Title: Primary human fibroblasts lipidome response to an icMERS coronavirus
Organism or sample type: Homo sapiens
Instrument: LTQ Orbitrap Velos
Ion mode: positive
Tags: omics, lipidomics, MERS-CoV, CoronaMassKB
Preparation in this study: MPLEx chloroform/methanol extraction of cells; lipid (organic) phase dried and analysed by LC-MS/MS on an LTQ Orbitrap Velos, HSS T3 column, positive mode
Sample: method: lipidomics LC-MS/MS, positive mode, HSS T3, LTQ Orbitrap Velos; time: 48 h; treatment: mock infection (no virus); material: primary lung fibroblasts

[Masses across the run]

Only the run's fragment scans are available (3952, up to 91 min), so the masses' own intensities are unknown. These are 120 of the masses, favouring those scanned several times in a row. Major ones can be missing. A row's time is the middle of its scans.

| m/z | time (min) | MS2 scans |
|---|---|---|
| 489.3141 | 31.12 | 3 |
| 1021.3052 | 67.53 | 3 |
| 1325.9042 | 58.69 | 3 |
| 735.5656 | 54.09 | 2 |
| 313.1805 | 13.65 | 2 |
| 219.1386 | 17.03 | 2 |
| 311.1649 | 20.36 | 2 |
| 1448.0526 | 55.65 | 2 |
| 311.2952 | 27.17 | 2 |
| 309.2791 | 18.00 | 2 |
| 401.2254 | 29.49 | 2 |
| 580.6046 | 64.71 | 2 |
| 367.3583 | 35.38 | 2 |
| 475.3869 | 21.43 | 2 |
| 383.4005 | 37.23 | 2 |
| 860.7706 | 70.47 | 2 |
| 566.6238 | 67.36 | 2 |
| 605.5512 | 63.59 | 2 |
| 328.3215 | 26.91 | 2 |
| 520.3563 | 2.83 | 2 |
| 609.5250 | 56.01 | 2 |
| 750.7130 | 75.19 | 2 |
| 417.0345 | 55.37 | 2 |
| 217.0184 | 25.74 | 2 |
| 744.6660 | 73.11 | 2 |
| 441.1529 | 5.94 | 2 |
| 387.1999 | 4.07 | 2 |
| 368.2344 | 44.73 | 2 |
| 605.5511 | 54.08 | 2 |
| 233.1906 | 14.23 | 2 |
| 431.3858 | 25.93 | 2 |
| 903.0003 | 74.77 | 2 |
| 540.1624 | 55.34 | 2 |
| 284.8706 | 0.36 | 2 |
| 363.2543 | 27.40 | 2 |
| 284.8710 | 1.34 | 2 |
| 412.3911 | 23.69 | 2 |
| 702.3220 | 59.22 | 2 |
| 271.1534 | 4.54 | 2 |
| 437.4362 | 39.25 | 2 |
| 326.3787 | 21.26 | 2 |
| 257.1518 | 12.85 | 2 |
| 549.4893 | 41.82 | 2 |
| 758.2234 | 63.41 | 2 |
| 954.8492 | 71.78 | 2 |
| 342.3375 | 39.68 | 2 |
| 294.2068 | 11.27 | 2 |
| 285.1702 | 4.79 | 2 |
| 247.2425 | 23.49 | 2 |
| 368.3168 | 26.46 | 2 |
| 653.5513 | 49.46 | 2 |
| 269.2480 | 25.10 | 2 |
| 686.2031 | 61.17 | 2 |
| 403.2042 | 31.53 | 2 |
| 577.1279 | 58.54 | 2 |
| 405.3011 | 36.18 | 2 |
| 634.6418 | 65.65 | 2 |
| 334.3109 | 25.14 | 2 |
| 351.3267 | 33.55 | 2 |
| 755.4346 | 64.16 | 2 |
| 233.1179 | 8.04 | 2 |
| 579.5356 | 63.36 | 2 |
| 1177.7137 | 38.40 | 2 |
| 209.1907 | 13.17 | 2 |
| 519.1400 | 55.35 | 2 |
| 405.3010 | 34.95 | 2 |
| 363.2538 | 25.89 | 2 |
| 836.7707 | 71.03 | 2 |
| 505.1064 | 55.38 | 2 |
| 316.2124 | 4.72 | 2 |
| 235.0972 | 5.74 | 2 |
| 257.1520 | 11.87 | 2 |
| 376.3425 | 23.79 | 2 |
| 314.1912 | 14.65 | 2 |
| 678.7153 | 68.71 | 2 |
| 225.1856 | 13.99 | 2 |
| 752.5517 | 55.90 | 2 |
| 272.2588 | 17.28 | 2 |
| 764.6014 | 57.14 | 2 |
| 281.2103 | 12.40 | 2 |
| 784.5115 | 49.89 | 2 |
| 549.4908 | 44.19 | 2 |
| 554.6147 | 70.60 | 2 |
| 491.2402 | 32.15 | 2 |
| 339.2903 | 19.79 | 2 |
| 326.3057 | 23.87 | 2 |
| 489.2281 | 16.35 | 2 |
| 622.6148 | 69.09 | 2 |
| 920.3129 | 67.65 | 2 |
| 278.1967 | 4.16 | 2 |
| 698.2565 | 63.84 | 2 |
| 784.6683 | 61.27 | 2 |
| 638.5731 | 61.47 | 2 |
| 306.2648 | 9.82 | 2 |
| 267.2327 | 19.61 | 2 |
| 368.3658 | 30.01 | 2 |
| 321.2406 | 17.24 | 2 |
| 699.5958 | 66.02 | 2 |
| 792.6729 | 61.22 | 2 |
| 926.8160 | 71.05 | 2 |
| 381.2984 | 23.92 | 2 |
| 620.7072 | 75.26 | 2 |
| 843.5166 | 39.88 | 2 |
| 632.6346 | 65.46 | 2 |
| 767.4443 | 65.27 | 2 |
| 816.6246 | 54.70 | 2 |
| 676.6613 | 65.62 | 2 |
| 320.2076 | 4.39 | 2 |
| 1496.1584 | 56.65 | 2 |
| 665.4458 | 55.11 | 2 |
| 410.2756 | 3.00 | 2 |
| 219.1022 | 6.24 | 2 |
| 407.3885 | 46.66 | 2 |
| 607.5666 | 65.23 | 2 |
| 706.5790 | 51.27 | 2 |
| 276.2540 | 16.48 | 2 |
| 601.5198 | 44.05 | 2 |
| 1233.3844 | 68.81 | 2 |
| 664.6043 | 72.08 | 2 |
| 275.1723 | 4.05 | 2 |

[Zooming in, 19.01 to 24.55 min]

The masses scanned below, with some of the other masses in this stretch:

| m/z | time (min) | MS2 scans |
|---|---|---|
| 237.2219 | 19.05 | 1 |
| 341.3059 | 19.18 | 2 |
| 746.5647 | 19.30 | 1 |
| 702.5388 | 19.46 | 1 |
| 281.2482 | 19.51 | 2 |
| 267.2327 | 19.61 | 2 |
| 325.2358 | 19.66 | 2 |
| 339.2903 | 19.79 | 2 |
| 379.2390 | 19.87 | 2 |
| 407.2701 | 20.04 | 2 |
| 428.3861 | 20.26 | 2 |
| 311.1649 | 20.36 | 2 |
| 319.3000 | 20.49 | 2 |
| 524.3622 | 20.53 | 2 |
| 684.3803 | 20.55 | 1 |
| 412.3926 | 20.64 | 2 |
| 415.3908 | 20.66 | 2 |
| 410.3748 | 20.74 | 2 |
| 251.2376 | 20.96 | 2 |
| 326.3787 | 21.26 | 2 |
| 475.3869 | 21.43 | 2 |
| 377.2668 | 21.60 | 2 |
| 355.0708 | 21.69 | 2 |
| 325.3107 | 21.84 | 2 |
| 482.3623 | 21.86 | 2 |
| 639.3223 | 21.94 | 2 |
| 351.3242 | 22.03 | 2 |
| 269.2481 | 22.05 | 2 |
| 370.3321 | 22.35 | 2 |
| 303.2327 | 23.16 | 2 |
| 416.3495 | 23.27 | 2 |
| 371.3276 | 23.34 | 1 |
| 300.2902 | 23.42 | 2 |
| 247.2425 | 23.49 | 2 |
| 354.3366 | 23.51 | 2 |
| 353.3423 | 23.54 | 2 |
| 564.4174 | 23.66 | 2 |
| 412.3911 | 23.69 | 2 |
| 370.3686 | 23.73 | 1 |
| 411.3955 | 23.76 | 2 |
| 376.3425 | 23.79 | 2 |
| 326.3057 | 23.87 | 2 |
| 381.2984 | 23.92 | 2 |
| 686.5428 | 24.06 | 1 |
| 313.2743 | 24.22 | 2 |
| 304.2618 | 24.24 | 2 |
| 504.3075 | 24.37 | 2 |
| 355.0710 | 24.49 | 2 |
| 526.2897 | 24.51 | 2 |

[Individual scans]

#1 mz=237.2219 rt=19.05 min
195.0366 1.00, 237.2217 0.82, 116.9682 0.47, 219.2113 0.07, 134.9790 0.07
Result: Composition C16H29O+; not identified further. Much of the strong signal is not assigned to this ion.

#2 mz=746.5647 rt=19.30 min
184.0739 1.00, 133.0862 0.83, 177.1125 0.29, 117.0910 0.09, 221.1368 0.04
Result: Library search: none. No formula scored well. Low-mass fragments fit 133.0862 C6H13O3+, 117.0910 C6H13O2+.

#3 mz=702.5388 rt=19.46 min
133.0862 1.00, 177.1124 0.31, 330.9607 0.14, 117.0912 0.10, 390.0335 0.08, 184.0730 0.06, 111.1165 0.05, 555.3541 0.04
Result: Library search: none. No formula scored well. Low-mass fragments fit 133.0862 C6H13O3+, 117.0912 C6H13O2+.

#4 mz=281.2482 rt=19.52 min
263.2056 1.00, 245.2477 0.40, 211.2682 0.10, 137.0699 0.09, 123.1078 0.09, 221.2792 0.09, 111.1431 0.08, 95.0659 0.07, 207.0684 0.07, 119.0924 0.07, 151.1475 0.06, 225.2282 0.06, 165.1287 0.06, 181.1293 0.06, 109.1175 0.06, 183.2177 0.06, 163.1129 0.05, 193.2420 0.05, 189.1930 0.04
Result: Ion formula probably C18H33O2+. Much of the strong signal is not assigned to this ion.

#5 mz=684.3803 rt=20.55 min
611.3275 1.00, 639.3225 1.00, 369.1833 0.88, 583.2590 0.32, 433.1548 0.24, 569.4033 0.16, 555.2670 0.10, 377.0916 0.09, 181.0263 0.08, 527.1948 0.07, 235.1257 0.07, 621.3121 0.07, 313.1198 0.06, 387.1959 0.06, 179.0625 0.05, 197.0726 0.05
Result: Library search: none. Tentative formulas, best first: C35H60NO8P2+ 0.18. Precursor loses C2H7N to 639.3225.

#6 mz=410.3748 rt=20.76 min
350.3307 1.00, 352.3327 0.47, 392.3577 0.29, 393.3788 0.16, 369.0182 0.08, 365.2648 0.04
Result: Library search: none. Tentative formulas, best first: C24H48N3O2+ 0.27.

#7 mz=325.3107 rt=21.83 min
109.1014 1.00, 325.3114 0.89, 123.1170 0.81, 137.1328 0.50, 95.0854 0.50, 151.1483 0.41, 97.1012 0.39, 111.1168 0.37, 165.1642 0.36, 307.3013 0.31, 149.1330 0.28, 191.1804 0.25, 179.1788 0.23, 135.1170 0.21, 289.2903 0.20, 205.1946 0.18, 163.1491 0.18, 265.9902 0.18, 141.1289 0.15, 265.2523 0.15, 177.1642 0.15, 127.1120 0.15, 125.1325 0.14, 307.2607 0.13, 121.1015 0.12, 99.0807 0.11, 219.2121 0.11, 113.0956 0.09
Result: Ion C21H41O2+, likely [M+H]+ of C21H40O2; structure open. Estimated probability 0.89.
Peak formulas, by exact mass: 95.0854: C7H11+; 97.1012: C7H13+; 99.0807: C6H11O+; 109.1014: C8H13+; 111.1168: C8H15+; 113.0956: C7H13O+; 121.1015: C9H13+; 123.1170: C9H15+; 125.1325: C9H17+; 127.1120: C8H15O+; 135.1170: C10H15+; 137.1328: C10H17+; 149.1330: C11H17+; 151.1483: C11H19+; 163.1491: C12H19+; 165.1642: C12H21+; 177.1642: C13H21+; 179.1788: C13H23+; 265.2523: C18H33O+ (loss of C3H8O); 289.2903: C21H37+ (loss of 2 H2O); 307.3013: C21H39O+ (loss of H2O); 325.3114: C21H41O2+ (precursor)

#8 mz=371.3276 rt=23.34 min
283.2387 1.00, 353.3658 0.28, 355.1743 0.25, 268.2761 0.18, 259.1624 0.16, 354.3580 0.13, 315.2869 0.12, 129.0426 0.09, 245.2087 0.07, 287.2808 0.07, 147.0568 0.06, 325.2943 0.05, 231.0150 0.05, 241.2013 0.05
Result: Ion formula probably C21H43N2O3+. Estimated probability 0.59.
Peak formulas, by exact mass: 283.2387: C16H31N2O2+ (loss of C5H12O)

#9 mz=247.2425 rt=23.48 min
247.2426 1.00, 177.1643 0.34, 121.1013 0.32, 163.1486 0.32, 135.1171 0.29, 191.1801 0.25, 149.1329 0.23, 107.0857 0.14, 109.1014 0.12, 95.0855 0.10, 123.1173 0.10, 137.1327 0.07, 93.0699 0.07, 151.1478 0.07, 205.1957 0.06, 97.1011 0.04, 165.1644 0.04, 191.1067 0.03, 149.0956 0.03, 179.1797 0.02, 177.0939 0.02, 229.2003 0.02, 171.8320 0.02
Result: Composition C18H31+; not identified further. Estimated probability 1.00.
Peak formulas, by exact mass: 93.0699: C7H9+; 95.0855: C7H11+; 97.1011: C7H13+; 107.0857: C8H11+; 109.1014: C8H13+; 121.1013: C9H13+; 123.1173: C9H15+; 135.1171: C10H15+; 137.1327: C10H17+; 149.1329: C11H17+ (loss of C7H14); 151.1478: C11H19+ (loss of C7H12); 163.1486: C12H19+ (loss of C6H12); 165.1644: C12H21+ (loss of C6H10); 177.1643: C13H21+ (loss of C5H10); 179.1797: C13H23+ (loss of C5H8); 191.1801: C14H23+ (loss of C4H8); 205.1957: C15H25+ (loss of C3H6); 247.2426: C18H31+ (precursor)

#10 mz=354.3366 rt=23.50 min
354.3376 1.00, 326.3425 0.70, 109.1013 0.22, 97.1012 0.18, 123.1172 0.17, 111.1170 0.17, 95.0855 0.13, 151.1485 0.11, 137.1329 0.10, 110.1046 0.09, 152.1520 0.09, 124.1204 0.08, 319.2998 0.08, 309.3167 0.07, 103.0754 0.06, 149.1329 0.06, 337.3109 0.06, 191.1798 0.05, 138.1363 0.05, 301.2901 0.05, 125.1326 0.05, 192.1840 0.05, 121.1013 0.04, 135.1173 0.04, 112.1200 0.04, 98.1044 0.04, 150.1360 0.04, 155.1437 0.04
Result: Composition C22H44NO2+; not identified further. Estimated probability 0.99.
Peak formulas, by exact mass: 95.0855: C7H11+; 97.1012: C7H13+; 103.0754: C5H11O2+; 109.1013: C8H13+; 111.1170: C8H15+; 121.1013: C9H13+; 123.1172: C9H15+; 125.1326: C9H17+; 135.1173: C10H15+; 137.1329: C10H17+; 149.1329: C11H17+; 151.1485: C11H19+; 155.1437: C10H19O+; 191.1798: C14H23+; 301.2901: C22H37+ (loss of 2 H2O + NH3); 309.3167: C21H41O+ (loss of CH3NO); 319.2998: C22H39O+ (loss of H2O + NH3); 326.3425: C21H44NO+ (loss of CO); 337.3109: C22H41O2+ (loss of NH3); 354.3376: C22H44NO2+ (precursor)

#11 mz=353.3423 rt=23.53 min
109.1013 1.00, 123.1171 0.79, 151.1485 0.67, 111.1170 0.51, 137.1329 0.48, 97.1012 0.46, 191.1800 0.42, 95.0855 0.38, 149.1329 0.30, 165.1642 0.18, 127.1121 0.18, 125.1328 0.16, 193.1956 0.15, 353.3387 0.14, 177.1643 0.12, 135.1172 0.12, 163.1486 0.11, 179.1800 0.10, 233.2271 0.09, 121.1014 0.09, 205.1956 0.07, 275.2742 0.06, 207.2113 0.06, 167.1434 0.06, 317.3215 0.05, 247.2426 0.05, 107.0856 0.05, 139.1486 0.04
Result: Ion C23H45O2+, likely [M+H]+ of C23H44O2; structure open. Estimated probability 0.93.
Peak formulas, by exact mass: 95.0855: C7H11+; 97.1012: C7H13+; 107.0856: C8H11+; 109.1013: C8H13+; 111.1170: C8H15+; 121.1014: C9H13+; 123.1171: C9H15+; 125.1328: C9H17+; 127.1121: C8H15O+; 135.1172: C10H15+; 137.1329: C10H17+; 139.1486: C10H19+; 149.1329: C11H17+; 151.1485: C11H19+; 163.1486: C12H19+; 165.1642: C12H21+; 167.1434: C11H19O+; 177.1643: C13H21+; 179.1800: C13H23+; 191.1800: C14H23+; 193.1956: C14H25+; 207.2113: C15H27+; 275.2742: C20H35+; 317.3215: C23H41+ (loss of 2 H2O); 353.3387: C23H45O2+ (precursor)

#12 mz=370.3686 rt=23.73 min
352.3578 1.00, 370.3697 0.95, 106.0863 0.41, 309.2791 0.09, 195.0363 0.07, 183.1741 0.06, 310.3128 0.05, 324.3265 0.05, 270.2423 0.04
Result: Composition C23H48NO2+; not identified further. Estimated probability 1.00.
Peak formulas, by exact mass: 106.0863: C4H12NO2+; 183.1741: C12H23O+; 270.2423: C16H32NO2+; 324.3265: C21H42NO+ (loss of C2H6O); 352.3578: C23H46NO+ (loss of H2O); 370.3697: C23H48NO2+ (precursor)

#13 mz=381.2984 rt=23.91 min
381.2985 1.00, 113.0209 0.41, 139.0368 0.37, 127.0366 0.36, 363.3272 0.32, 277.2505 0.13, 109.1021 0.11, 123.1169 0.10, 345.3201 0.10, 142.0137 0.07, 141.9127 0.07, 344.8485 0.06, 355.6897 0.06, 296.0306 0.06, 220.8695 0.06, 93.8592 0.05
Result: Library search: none. Tentative formulas, best first: C21H42NaO4+ 0.08. Low-mass fragments fit 142.0137 C5H4NO4+, 123.1169 C9H15+, 109.1021 C8H13+.

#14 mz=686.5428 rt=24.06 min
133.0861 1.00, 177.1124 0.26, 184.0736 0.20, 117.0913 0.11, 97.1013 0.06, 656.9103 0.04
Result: Ion C35H76NO11+, likely [M+NH4]+ of C35H72O11; structure open. Estimated probability 0.94.
Peak formulas, by exact mass: 97.1013: C7H13+; 117.0913: C6H13O2+; 133.0861: C6H13O3+; 177.1124: C8H17O4+
Possible structures for C35H72O11 [M+NH4]+ (probability): CCCCCCCCCCCCCCCOCCOCCOCCOCCOCCOCCOCCOCCOCCOCCO, p=52%; something else, p=48%

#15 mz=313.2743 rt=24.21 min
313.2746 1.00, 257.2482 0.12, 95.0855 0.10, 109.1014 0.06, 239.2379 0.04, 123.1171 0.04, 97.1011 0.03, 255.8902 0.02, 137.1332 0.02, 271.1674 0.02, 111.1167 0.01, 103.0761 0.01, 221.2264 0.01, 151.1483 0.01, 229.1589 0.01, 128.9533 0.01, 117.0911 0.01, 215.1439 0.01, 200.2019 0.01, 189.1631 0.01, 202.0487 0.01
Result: Likely the lipid MG 16:0 (C19H38O4, [M+H-H2O]+). Estimated probability 0.73.
Peak formulas, by exact mass: 95.0855: C7H11+; 97.1011: C7H13+; 103.0761: C5H11O2+; 109.1014: C8H13+; 111.1167: C8H15+; 117.0911: C6H13O2+; 123.1171: C9H15+; 137.1332: C10H17+; 151.1483: C11H19+; 221.2264: C16H29+ (loss of C3H8O3); 239.2379: C16H31O+ (loss of C3H6O2); 257.2482: C16H33O2+ (loss of C3H4O); 313.2746: C19H37O3+ (precursor)

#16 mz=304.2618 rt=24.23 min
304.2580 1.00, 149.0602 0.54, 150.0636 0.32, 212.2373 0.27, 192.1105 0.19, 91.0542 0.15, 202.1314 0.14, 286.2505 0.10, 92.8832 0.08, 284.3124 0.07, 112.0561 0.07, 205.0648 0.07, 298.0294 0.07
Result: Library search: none. No formula scored well. Precursor loses H2O to 286.2505. Low-mass fragments fit 91.0542 C7H7+.

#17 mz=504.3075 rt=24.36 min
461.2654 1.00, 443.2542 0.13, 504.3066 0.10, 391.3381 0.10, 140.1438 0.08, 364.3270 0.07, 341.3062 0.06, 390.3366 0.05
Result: Tentatively the lipid LPE 18:0 (C23H48NO7P, [M+Na]+). Estimated probability 0.65.
Peak formulas, by exact mass: 140.1438: C9H18N+; 341.3062: C21H41O3+; 443.2542: C21H41NaO6P+ (loss of C2H7NO); 461.2654: C21H43NaO7P+ (loss of C2H5N); 504.3066: C23H48NNaO7P+ (precursor)

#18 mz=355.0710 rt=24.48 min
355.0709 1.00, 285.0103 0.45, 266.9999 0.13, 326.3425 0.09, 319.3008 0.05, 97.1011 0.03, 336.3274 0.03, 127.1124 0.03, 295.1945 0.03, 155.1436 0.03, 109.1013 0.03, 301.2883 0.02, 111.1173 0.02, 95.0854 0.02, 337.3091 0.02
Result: Reads as siloxane background ion. Estimated probability 0.95.

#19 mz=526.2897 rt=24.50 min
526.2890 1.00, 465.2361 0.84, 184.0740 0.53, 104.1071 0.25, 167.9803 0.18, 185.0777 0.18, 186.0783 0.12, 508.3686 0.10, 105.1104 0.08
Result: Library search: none. Tentative formulas, best first: C27H41N3NaO6+ 0.10. Low-mass fragments fit 104.1071 C5H14NO+.

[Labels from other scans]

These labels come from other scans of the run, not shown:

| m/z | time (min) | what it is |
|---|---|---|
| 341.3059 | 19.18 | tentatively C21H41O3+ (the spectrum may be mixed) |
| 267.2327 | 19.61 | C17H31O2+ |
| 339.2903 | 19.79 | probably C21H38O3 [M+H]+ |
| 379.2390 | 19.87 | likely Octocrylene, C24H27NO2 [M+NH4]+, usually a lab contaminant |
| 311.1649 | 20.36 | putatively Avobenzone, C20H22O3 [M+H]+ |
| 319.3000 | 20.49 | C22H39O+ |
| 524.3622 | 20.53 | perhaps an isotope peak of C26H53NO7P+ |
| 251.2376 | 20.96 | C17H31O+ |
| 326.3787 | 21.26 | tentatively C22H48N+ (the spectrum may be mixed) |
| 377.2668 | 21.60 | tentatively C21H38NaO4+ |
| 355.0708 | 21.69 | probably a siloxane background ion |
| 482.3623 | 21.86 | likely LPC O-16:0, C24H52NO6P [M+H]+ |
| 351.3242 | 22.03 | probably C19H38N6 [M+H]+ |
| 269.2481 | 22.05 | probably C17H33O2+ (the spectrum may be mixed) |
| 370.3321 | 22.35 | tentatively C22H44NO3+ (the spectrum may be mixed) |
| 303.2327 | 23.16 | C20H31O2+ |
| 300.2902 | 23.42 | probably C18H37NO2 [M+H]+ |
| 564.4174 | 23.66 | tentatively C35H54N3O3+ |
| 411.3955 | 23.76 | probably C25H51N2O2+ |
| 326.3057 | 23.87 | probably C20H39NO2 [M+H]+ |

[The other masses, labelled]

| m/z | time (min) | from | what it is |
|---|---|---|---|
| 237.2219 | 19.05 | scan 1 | probably C16H29O+ (the spectrum may be mixed) |
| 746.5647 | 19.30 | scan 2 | unassigned |
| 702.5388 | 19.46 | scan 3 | unassigned |
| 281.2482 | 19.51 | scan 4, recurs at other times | tentatively C18H33O2+ (the spectrum may be mixed) (perhaps background, or a peak's tail) |
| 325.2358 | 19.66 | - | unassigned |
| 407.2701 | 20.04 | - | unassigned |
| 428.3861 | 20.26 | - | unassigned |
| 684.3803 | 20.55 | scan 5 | unassigned |
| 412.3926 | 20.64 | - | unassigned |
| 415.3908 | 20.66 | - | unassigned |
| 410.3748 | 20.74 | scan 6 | unassigned |
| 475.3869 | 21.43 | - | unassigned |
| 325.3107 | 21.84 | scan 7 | probably C21H40O2 [M+H]+ |
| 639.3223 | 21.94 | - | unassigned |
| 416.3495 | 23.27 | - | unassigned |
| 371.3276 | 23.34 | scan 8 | tentatively C21H43N2O3+ |
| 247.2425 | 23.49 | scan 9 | C18H31+ |
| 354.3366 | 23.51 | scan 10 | C22H44NO2+ |
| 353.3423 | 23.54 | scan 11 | probably C23H44O2 [M+H]+ |
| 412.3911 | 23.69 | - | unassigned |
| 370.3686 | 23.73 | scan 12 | C23H48NO2+ |
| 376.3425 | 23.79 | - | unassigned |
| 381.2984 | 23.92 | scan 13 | unassigned |
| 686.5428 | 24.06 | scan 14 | probably C35H72O11 [M+NH4]+ |
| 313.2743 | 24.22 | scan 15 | likely MG 16:0, C19H38O4 [M+H-H2O]+ |
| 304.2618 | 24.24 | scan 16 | unassigned |
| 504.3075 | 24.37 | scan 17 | tentatively LPE 18:0, C23H48NO7P [M+Na]+ |
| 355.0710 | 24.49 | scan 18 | probably a siloxane background ion |
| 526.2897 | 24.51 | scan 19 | unassigned |